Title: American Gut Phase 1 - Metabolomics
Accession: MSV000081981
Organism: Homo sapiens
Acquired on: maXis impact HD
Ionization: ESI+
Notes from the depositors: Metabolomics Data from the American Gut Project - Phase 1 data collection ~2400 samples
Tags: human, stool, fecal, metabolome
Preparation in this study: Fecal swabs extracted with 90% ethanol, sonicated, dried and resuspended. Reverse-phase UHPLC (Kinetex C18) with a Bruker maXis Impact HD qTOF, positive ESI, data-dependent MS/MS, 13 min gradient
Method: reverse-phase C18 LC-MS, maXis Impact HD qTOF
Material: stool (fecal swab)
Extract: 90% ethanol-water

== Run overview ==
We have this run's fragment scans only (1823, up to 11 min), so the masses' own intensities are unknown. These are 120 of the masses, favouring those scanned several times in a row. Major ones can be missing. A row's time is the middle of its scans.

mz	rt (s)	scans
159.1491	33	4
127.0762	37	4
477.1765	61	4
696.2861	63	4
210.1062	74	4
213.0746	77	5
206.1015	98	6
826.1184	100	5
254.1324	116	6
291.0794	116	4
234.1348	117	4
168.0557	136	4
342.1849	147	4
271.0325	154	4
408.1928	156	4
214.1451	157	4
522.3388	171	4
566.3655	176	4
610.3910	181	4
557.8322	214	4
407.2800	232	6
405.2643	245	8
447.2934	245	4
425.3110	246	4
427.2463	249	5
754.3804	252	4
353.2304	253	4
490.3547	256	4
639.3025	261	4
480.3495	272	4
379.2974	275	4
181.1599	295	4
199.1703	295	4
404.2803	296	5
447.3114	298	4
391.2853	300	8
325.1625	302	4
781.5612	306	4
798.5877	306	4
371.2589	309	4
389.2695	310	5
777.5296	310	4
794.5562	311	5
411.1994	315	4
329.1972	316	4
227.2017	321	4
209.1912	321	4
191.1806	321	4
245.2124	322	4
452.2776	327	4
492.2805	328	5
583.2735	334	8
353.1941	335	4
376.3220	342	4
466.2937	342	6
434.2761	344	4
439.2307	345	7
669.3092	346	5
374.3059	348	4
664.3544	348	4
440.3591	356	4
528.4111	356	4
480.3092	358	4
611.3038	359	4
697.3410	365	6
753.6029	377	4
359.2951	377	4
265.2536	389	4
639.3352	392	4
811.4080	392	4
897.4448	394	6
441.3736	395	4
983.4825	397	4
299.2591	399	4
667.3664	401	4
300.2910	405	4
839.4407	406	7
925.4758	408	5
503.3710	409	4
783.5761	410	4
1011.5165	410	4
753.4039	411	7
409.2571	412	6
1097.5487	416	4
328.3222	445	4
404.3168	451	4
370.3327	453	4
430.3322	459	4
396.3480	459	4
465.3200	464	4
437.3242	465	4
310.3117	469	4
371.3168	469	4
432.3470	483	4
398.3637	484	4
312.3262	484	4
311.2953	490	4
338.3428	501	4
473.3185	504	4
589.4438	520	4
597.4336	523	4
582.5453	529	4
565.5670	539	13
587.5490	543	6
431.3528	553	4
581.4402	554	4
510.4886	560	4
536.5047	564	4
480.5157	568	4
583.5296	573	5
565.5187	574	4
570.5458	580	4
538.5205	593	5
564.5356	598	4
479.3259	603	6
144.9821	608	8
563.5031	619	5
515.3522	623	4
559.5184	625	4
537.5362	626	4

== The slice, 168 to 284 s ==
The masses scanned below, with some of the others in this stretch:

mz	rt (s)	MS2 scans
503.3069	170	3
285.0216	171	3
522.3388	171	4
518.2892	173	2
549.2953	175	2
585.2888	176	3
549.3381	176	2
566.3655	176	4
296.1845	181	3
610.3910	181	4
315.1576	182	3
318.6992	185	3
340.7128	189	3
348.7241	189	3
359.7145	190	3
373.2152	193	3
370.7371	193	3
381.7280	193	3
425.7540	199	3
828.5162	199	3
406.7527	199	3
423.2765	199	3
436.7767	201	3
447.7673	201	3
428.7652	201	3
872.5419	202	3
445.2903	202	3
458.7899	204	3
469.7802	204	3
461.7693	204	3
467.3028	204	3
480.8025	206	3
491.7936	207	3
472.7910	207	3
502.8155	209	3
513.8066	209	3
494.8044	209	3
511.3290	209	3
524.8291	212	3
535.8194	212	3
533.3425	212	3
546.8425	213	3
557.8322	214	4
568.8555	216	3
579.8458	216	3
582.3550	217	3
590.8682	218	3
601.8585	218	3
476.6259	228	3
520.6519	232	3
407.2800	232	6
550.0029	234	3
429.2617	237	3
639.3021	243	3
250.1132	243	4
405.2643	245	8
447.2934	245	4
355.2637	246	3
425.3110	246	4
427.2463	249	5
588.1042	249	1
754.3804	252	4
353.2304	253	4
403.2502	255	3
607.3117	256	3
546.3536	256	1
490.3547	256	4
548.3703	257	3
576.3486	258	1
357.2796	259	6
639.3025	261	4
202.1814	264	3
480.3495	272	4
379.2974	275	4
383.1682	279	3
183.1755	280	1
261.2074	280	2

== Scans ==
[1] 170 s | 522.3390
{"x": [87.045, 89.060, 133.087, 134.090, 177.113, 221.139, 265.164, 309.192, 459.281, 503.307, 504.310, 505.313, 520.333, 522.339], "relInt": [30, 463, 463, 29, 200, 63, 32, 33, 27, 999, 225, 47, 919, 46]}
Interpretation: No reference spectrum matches. Tentative formulas, best first: C29H48NO7+ 0.13. Small ions: 89.060 C4H9O2+. Commonly read as 89.060 (polyethylene glycol unit), though other structures fit.

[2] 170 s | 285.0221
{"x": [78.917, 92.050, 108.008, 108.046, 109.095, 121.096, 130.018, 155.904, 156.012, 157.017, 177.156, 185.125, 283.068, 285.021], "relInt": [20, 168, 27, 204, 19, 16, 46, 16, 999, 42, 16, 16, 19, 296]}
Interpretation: [M+H]+ of C10H9ClN4O2S, probably Sulfachloropyridazine, Nc1ccc(S(=O)(=O)Nc2ccc(Cl)nn2)cc1. Confidence 0.90.
Candidates for C10H9ClN4O2S [M+H]+, with the chance of each:
Sulfachloropyridazine, Nc1ccc(S(=O)(=O)Nc2ccc(Cl)nn2)cc1: 90%
Sulfaclozine, Nc1ccc(S(=O)(=O)Nc2cncc(Cl)n2)cc1: 4%
something else: 6%
Peak formulas, by exact mass:
92.050 = C6H6N+ (*c1ccc(N)cc1)
108.046 = C6H6NO+ loss of C4H4ClN3OS
130.018 = C4H5ClN3+ (*Nc1ccc(Cl)nn1)
156.012 = C6H6NO2S+ (*S(=O)(=O)c1ccc(N)cc1)
285.021 = C10H10ClN4O2S+ precursor

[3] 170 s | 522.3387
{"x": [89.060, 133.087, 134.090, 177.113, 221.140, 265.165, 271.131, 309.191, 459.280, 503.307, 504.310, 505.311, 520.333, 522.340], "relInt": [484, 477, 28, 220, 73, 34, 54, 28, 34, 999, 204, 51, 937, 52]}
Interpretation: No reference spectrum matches. Tentative formulas, best first: C29H48NO7+ 0.09. Small ions: 89.060 C4H9O2+. Commonly read as 89.060 (polyethylene glycol unit), though other structures fit.

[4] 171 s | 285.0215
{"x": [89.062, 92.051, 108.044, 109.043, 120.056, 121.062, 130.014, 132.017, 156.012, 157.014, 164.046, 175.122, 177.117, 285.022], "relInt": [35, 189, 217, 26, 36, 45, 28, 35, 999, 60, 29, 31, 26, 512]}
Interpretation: [M+H]+ of C10H9ClN4O2S, probably Sulfachloropyridazine, Nc1ccc(S(=O)(=O)Nc2ccc(Cl)nn2)cc1. Confidence 0.88. Class: Benzene and substituted derivatives.
Candidates for C10H9ClN4O2S [M+H]+, with the chance of each:
Sulfachloropyridazine, Nc1ccc(S(=O)(=O)Nc2ccc(Cl)nn2)cc1: 88%
Sulfaclozine, Nc1ccc(S(=O)(=O)Nc2cncc(Cl)n2)cc1: 4%
something else: 8%
Peak formulas, by exact mass:
92.051 = C6H6N+ (*c1ccc(N)cc1)
108.044 = C6H6NO+ loss of C4H4ClN3OS
156.012 = C6H6NO2S+ (*S(=O)(=O)c1ccc(N)cc1)
285.022 = C10H10ClN4O2S+ precursor

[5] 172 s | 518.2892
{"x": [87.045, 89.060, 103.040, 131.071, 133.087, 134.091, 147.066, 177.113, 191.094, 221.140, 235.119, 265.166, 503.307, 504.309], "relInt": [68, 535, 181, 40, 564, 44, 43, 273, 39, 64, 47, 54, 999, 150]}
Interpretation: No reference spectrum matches. Formula: undetermined. Small ions: 103.040 C4H7O3+, 89.060 C4H9O2+, 87.045 C4H7O2+. Commonly read as 89.060 (polyethylene glycol unit), though other structures fit.

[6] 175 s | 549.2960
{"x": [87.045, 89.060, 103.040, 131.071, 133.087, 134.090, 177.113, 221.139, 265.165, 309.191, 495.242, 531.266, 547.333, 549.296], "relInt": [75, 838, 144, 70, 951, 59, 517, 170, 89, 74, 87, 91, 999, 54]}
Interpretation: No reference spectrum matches. Formula: undetermined. Small ions: 103.040 C4H7O3+, 89.060 C4H9O2+, 87.045 C4H7O2+. Commonly read as 89.060 (polyethylene glycol unit), though other structures fit.

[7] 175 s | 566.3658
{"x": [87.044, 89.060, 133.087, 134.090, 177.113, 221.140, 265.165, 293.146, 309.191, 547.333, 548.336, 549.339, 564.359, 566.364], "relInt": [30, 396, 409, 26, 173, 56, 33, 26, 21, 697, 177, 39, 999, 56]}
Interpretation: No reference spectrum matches. Tentative formulas, best first: C31H52NO8+ 0.10. Small ions: 89.060 C4H9O2+. Commonly read as 89.060 (polyethylene glycol unit), though other structures fit.

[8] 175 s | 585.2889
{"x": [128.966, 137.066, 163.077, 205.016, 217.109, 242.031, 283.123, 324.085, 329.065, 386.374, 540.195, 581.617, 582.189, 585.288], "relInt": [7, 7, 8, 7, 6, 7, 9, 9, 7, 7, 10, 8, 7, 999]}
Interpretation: Best ion formula, uncertain: C24H50KO13+. This scan alone may not settle the call.

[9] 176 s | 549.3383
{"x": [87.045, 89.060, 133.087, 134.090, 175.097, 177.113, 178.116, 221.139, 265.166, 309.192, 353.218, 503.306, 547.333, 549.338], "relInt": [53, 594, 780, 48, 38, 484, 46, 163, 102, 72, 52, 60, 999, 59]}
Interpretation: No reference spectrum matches. Formula: undetermined. Small ions: 89.060 C4H9O2+, 87.045 C4H7O2+. Commonly read as 89.060 (polyethylene glycol unit), though other structures fit.

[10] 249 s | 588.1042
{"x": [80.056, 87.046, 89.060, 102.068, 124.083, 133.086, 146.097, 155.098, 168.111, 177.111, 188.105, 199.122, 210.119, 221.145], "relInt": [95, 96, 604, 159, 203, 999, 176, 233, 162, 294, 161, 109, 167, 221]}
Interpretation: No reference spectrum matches. Formula: undetermined. Small ions: 89.060 C4H9O2+, 87.046 C4H7O2+. Commonly read as 89.060 (polyethylene glycol unit), though other structures fit.

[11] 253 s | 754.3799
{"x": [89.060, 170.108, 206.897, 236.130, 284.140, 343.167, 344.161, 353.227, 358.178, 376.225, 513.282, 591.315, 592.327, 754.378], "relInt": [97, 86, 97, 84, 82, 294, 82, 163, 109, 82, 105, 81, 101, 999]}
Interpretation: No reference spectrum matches. Formula: undetermined. Neutral losses: C6H10O5 to 592.327. Small ions: 89.060 C4H9O2+. Commonly read as 89.060 (polyethylene glycol unit), though other structures fit.

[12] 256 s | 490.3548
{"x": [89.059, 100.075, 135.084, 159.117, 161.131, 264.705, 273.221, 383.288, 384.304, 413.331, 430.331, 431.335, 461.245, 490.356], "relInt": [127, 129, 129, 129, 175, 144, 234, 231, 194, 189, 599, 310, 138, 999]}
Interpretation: Best ion formula, uncertain: C29H48NO5+.

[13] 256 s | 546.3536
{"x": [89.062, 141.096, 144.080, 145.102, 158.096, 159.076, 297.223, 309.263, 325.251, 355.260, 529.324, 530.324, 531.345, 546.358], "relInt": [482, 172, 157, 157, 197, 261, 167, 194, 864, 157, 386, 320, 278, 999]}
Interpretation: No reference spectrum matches. Formula: undetermined. Small ions: 145.102 C11H13+, 89.062 C4H9O2+. Commonly read as 89.062 (polyethylene glycol unit), though other structures fit.

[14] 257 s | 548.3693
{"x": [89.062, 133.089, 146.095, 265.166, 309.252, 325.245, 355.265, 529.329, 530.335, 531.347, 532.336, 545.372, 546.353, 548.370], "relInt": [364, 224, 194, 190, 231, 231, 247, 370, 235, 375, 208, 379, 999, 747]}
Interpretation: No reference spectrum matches. Formula: undetermined. Neutral losses: NH3 to 531.347. Small ions: 89.062 C4H9O2+. Commonly read as 89.062 (polyethylene glycol unit), though other structures fit.

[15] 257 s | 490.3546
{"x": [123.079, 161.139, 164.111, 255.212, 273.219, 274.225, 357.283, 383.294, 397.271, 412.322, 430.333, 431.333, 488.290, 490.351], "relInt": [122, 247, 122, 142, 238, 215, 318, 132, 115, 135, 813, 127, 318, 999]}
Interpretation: Best ion formula, uncertain: C29H48NO5+. Confidence 0.61.
Peak formulas, by exact mass:
255.212 = C19H27+
357.283 = C24H37O2+ loss of C5H11NO3
383.294 = C26H39O2+ loss of C3H9NO3
412.322 = C27H42NO2+ loss of C2H6O3
430.333 = C27H44NO3+ loss of C2H4O2
490.351 = C29H48NO5+ precursor

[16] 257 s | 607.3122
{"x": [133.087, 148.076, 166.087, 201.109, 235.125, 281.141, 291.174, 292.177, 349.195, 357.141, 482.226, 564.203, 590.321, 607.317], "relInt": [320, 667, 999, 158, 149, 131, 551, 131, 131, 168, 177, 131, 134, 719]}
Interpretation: Best ion formula, uncertain: C33H43N4O7+. This scan alone may not settle the call. Confidence 0.78.
Peak formulas, by exact mass:
148.076 = C9H10NO+
166.087 = C9H12NO2+
235.125 = C16H15N2+
357.141 = C14H21N4O7+
607.317 = C33H43N4O7+ precursor

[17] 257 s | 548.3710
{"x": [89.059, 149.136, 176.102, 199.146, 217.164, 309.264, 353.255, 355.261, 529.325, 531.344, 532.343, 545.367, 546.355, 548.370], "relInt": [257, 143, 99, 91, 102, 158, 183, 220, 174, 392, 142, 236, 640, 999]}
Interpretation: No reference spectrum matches. Formula: undetermined. Neutral losses: NH3 to 531.344. Small ions: 89.059 C4H9O2+. Commonly read as 89.059 (polyethylene glycol unit), though other structures fit.

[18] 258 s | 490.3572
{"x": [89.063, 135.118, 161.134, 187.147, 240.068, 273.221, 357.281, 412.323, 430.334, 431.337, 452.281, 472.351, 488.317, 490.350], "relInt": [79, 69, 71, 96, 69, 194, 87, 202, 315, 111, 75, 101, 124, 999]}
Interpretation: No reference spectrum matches. Formula: undetermined. Neutral losses: H2O to 472.351. Small ions: 161.134 C12H17+, 135.118 C10H15+.

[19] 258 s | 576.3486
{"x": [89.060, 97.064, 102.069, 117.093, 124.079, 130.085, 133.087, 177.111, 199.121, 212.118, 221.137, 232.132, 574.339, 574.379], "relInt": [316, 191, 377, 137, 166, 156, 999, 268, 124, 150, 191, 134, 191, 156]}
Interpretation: Best ion formula, uncertain: C30H51NNaO8+. This ion alone may not settle the call. Confidence 0.58.
Peak formulas, by exact mass:
117.093 = C6H13O2+
232.132 = C12H19NNaO2+

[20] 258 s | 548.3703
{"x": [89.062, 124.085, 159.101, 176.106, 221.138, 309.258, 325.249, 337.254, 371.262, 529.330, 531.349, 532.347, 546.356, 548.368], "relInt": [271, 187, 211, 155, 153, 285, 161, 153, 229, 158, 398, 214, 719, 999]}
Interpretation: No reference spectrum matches. Formula: undetermined. Neutral losses: NH3 to 531.349.

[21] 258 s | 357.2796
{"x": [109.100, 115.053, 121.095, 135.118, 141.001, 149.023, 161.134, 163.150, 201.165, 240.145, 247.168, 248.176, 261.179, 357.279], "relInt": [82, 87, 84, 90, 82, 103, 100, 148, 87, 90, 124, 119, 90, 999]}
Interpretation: Best ion formula, uncertain: C24H37O2+.

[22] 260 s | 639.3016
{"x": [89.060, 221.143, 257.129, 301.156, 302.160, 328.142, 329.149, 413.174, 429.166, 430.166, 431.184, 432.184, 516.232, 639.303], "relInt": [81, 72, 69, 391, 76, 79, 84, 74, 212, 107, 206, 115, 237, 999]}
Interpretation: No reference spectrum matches. Tentative formulas, best first: C33H43N4O9+ 0.08. Small ions: 89.060 C4H9O2+. Commonly read as 89.060 (polyethylene glycol unit), though other structures fit.

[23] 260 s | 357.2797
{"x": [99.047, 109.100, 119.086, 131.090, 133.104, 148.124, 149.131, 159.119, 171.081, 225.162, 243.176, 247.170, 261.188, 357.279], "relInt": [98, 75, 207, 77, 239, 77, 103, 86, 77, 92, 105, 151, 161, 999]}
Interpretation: Best ion formula, uncertain: C24H37O2+.

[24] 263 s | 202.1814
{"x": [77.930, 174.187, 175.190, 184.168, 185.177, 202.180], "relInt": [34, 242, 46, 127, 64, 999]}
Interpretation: Ion C11H24NO2+, likely [M+H]+ of C11H23NO2; structure open. Confidence 0.77.
Candidates for C11H23NO2 [M+H]+, with the chance of each:
11-aminoundecanoicacid, NCCCCCCCCCCC(=O)O: 27%
something else: 73%
Peak formulas, by exact mass:
174.187 = C10H24NO+ loss of CO
202.180 = C11H24NO2+ precursor

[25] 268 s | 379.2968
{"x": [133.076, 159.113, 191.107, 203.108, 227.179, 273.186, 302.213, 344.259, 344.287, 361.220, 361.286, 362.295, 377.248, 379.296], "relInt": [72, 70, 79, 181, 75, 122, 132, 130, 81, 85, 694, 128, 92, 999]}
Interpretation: Best ion formula, uncertain: C22H39N2O3+. This scan alone may not settle the call. Confidence 0.81.
Peak formulas, by exact mass:
159.113 = C7H15N2O2+
191.107 = C12H15O2+ loss of C10H24N2O
203.108 = C13H15O2+
302.213 = C19H28NO2+
344.259 = C22H34NO2+ loss of H2O + NH3
361.286 = C22H37N2O2+ loss of H2O
379.296 = C22H39N2O3+ precursor

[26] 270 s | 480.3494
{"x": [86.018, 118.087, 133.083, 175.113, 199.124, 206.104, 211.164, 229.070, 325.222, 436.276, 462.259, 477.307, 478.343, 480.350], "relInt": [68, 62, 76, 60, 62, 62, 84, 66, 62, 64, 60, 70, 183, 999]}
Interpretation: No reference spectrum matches. Formula: undetermined. Small ions: 118.087 C5H12NO2+.

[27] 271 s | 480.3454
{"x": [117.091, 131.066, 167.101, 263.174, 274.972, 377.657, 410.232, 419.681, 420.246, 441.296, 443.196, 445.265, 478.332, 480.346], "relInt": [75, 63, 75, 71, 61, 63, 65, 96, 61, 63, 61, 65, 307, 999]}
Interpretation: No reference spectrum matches. Formula: undetermined.

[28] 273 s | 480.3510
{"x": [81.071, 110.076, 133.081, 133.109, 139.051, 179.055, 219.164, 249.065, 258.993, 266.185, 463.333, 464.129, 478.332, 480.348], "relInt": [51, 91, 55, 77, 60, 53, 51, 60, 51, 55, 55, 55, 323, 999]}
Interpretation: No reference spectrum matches. Formula: undetermined. Small ions: 81.071 C6H9+.

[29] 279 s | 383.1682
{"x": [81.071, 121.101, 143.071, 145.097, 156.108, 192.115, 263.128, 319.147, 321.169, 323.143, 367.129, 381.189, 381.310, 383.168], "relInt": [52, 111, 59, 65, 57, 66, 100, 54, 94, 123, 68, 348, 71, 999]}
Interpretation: Best ion formula, uncertain: C17H28NaO8+. This scan alone may not settle the call.

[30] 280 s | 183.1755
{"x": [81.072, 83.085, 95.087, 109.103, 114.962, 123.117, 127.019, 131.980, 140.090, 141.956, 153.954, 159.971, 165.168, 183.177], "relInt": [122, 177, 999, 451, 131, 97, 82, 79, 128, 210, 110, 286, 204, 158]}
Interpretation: Composition C12H23O+; not identified further. Confidence 0.96.
Candidates, with the chance of each:
Dodecanoic acid, CCCCCCCCCCCC(=O)O as [M+H-H2O]+: 28%
Geosmin, CC1CCCC2(C)CCCCC12O as [M+H]+: 6%
something else: 66%
Peak formulas, by exact mass:
83.085 = C6H11+ loss of C6H12O
95.087 = C7H11+ loss of C5H12O
109.103 = C8H13+ loss of C4H10O
123.117 = C9H15+ loss of C3H8O
183.177 = C12H23O+ precursor

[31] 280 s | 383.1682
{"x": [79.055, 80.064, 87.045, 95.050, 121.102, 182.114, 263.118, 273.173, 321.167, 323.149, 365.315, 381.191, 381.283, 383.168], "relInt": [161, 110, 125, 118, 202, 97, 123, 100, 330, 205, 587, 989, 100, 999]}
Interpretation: Best ion formula, uncertain: C17H28NaO8+. This scan alone may not settle the call.

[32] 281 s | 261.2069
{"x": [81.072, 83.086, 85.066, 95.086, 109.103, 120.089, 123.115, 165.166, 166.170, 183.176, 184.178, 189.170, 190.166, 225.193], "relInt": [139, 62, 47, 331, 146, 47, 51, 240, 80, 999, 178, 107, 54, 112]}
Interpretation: Ion C14H29O4+, likely [M+H]+ of C14H28O4; structure open. Confidence 0.95.
Candidates for C14H28O4 [M+H]+, with the chance of each:
3,11-dihydroxy-6,8-dimethyldodecanoic acid, CC(O)CCC(C)CC(C)CCC(O)CC(=O)O: 17%
3,14-dihydroxymyristic acid, O=C(O)CC(O)CCCCCCCCCCCO: 7%
CCCCCCCCCC(O)CC(O)CC(=O)O (in silico): 6%
Ipurolic acid, CCCC(O)CCCCCCCC(O)CC(=O)O: 4%
3,5-dihydroxy-6,8,8-trimethylundecanoic acid, CCCC(C)(C)CC(C)C(O)CC(O)CC(=O)O: 3%
something else: 63%
Peak formulas, by exact mass:
81.072 = C6H9+
83.086 = C6H11+ loss of C8H18O4
85.066 = C5H9O+ loss of C9H20O3
95.086 = C7H11+
109.103 = C8H13+
165.166 = C12H21+
183.176 = C12H23O+ loss of C2H6O3

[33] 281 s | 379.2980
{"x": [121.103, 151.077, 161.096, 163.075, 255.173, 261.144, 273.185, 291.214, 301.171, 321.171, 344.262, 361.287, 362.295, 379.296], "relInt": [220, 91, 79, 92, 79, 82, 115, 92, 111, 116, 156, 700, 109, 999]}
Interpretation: Best ion formula, uncertain: C22H39N2O3+. This scan alone may not settle the call. Confidence 0.82.
Peak formulas, by exact mass:
121.103 = C9H13+
151.077 = C9H11O2+
161.096 = C11H13O+
163.075 = C10H11O2+
255.173 = C13H23N2O3+ loss of C9H16
344.262 = C22H34NO2+ loss of H2O + NH3
361.287 = C22H37N2O2+ loss of H2O
379.296 = C22H39N2O3+ precursor

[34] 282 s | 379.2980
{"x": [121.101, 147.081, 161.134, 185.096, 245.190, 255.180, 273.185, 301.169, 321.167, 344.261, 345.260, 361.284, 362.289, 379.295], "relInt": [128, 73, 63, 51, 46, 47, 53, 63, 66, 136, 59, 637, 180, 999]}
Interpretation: Best ion formula, uncertain: C22H39N2O3+. This scan alone may not settle the call. Confidence 0.84.
Peak formulas, by exact mass:
121.101 = C9H13+
147.081 = C10H11O+
161.134 = C12H17+
185.096 = C13H13O+
245.190 = C17H25O+ loss of C5H14N2O2
344.261 = C22H34NO2+ loss of H2O + NH3
361.284 = C22H37N2O2+ loss of H2O
379.295 = C22H39N2O3+ precursor

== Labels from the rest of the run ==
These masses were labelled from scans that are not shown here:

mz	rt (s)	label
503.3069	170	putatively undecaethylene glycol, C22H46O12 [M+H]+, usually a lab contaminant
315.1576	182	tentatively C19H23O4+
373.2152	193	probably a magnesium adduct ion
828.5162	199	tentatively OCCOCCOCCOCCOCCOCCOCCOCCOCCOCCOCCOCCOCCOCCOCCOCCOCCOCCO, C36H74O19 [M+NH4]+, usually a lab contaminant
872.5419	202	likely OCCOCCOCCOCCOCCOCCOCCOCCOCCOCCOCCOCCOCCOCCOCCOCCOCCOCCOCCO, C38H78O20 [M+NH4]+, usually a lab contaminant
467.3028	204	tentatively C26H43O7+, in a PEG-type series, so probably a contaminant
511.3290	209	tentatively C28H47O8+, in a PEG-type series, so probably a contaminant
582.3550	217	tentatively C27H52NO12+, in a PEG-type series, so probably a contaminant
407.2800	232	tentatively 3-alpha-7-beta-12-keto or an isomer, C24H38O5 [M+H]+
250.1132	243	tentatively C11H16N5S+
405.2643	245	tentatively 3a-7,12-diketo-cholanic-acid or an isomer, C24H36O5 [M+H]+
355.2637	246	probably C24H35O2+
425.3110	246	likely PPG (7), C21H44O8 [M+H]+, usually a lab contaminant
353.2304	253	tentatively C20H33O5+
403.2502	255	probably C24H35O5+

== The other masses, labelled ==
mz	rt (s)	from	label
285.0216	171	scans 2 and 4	likely Sulfachloropyridazine, C10H9ClN4O2S [M+H]+, often an added standard
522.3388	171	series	probably a PEG-type polymer or detergent, in a series 44.026 Da apart in neutral mass
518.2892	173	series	probably a PEG-type polymer or detergent, in a series 44.026 Da apart in neutral mass
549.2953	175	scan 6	unknown
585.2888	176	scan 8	tentatively C24H50KO13+
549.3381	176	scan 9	unknown
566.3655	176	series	probably a PEG-type polymer or detergent, in a series 44.026 Da apart in neutral mass
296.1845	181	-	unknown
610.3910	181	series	probably a PEG-type polymer or detergent, in a series 44.026 Da apart in neutral mass
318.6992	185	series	probably a PEG-type polymer or detergent, in a series 44.026 Da apart in neutral mass
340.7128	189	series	probably a PEG-type polymer or detergent, in a series 44.026 Da apart in neutral mass
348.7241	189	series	probably a PEG-type polymer or detergent, in a series 44.026 Da apart in neutral mass
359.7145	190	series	probably a PEG-type polymer or detergent, in a series 44.026 Da apart in neutral mass
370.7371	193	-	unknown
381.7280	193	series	probably a PEG-type polymer or detergent, in a series 44.026 Da apart in neutral mass
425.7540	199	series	probably a PEG-type polymer or detergent, in a series 44.026 Da apart in neutral mass
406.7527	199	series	probably a PEG-type polymer or detergent, in a series 44.026 Da apart in neutral mass
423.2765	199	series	probably a PEG-type polymer or detergent, in a series 44.026 Da apart in neutral mass
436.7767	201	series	probably a PEG-type polymer or detergent, in a series 44.026 Da apart in neutral mass
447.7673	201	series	probably a PEG-type polymer or detergent, in a series 44.026 Da apart in neutral mass
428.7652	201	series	probably a PEG-type polymer or detergent, in a series 44.026 Da apart in neutral mass
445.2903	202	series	probably a PEG-type polymer or detergent, in a series 44.026 Da apart in neutral mass
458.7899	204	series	probably a PEG-type polymer or detergent, in a series 44.026 Da apart in neutral mass
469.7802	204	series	probably a PEG-type polymer or detergent, in a series 44.026 Da apart in neutral mass
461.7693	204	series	probably a PEG-type polymer or detergent, in a series 44.026 Da apart in neutral mass
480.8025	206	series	probably a PEG-type polymer or detergent, in a series 44.026 Da apart in neutral mass
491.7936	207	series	probably a PEG-type polymer or detergent, in a series 44.026 Da apart in neutral mass
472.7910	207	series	probably a PEG-type polymer or detergent, in a series 44.026 Da apart in neutral mass
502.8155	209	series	probably a PEG-type polymer or detergent, in a series 44.026 Da apart in neutral mass
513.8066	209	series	probably a PEG-type polymer or detergent, in a series 44.026 Da apart in neutral mass
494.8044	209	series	probably a PEG-type polymer or detergent, in a series 44.026 Da apart in neutral mass
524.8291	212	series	probably a PEG-type polymer or detergent, in a series 44.026 Da apart in neutral mass
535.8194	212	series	probably a PEG-type polymer or detergent, in a series 44.026 Da apart in neutral mass
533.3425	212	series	probably a PEG-type polymer or detergent, in a series 44.026 Da apart in neutral mass
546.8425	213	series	probably a PEG-type polymer or detergent, in a series 44.026 Da apart in neutral mass
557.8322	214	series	probably a PEG-type polymer or detergent, in a series 44.026 Da apart in neutral mass
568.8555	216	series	probably a PEG-type polymer or detergent, in a series 44.026 Da apart in neutral mass
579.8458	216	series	probably a PEG-type polymer or detergent, in a series 44.026 Da apart in neutral mass
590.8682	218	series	probably a PEG-type polymer or detergent, in a series 44.026 Da apart in neutral mass
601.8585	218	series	probably a PEG-type polymer or detergent, in a series 44.026 Da apart in neutral mass
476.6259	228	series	probably a PEG-type polymer or detergent, in a series 44.026 Da apart in neutral mass
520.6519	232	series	probably a PEG-type polymer or detergent, in a series 44.026 Da apart in neutral mass
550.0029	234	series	probably a PEG-type polymer or detergent, in a series 44.026 Da apart in neutral mass
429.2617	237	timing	probably [M+Na]+ of the molecule that gives 407.2800 (tentatively 3-alpha-7-beta-12-keto or an isomer)
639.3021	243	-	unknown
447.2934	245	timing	probably [M+Na]+ of the molecule that gives 425.3110 (likely PPG (7)), usually a lab contaminant
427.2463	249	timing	probably [M+Na]+ of the molecule that gives 405.2643 (tentatively 3a-7,12-diketo-cholanic-acid or an isomer)
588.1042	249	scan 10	unknown
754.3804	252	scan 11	unknown
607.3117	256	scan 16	tentatively C33H43N4O7+
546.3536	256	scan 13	unknown
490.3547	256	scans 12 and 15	tentatively C29H48NO5+
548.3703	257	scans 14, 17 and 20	unknown
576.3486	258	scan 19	tentatively C30H51NNaO8+
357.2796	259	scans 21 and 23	tentatively C24H37O2+
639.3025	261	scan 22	unknown
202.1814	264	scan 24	probably C11H23NO2 [M+H]+
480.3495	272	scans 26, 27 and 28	unknown
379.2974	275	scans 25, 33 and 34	tentatively C22H39N2O3+
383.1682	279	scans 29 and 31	tentatively C17H28NaO8+
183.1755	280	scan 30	C12H23O+
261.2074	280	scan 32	probably C14H28O4 [M+H]+

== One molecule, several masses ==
- At 232 s, 2 masses probably come from one molecule, tentatively 3-alpha-7-beta-12-keto or an isomer (C24H38O5): 407.2800 [M+H]+ and 429.2617 [M+Na]+.
- At 245 s, 2 masses probably come from one molecule, tentatively 3a-7,12-diketo-cholanic-acid or an isomer (C24H36O5): 405.2643 [M+H]+ and 427.2463 [M+Na]+.
- At 246 s, 2 masses probably come from one molecule, likely PPG (7) (C21H44O8), usually a lab contaminant: 425.3110 [M+H]+ and 447.2934 [M+Na]+.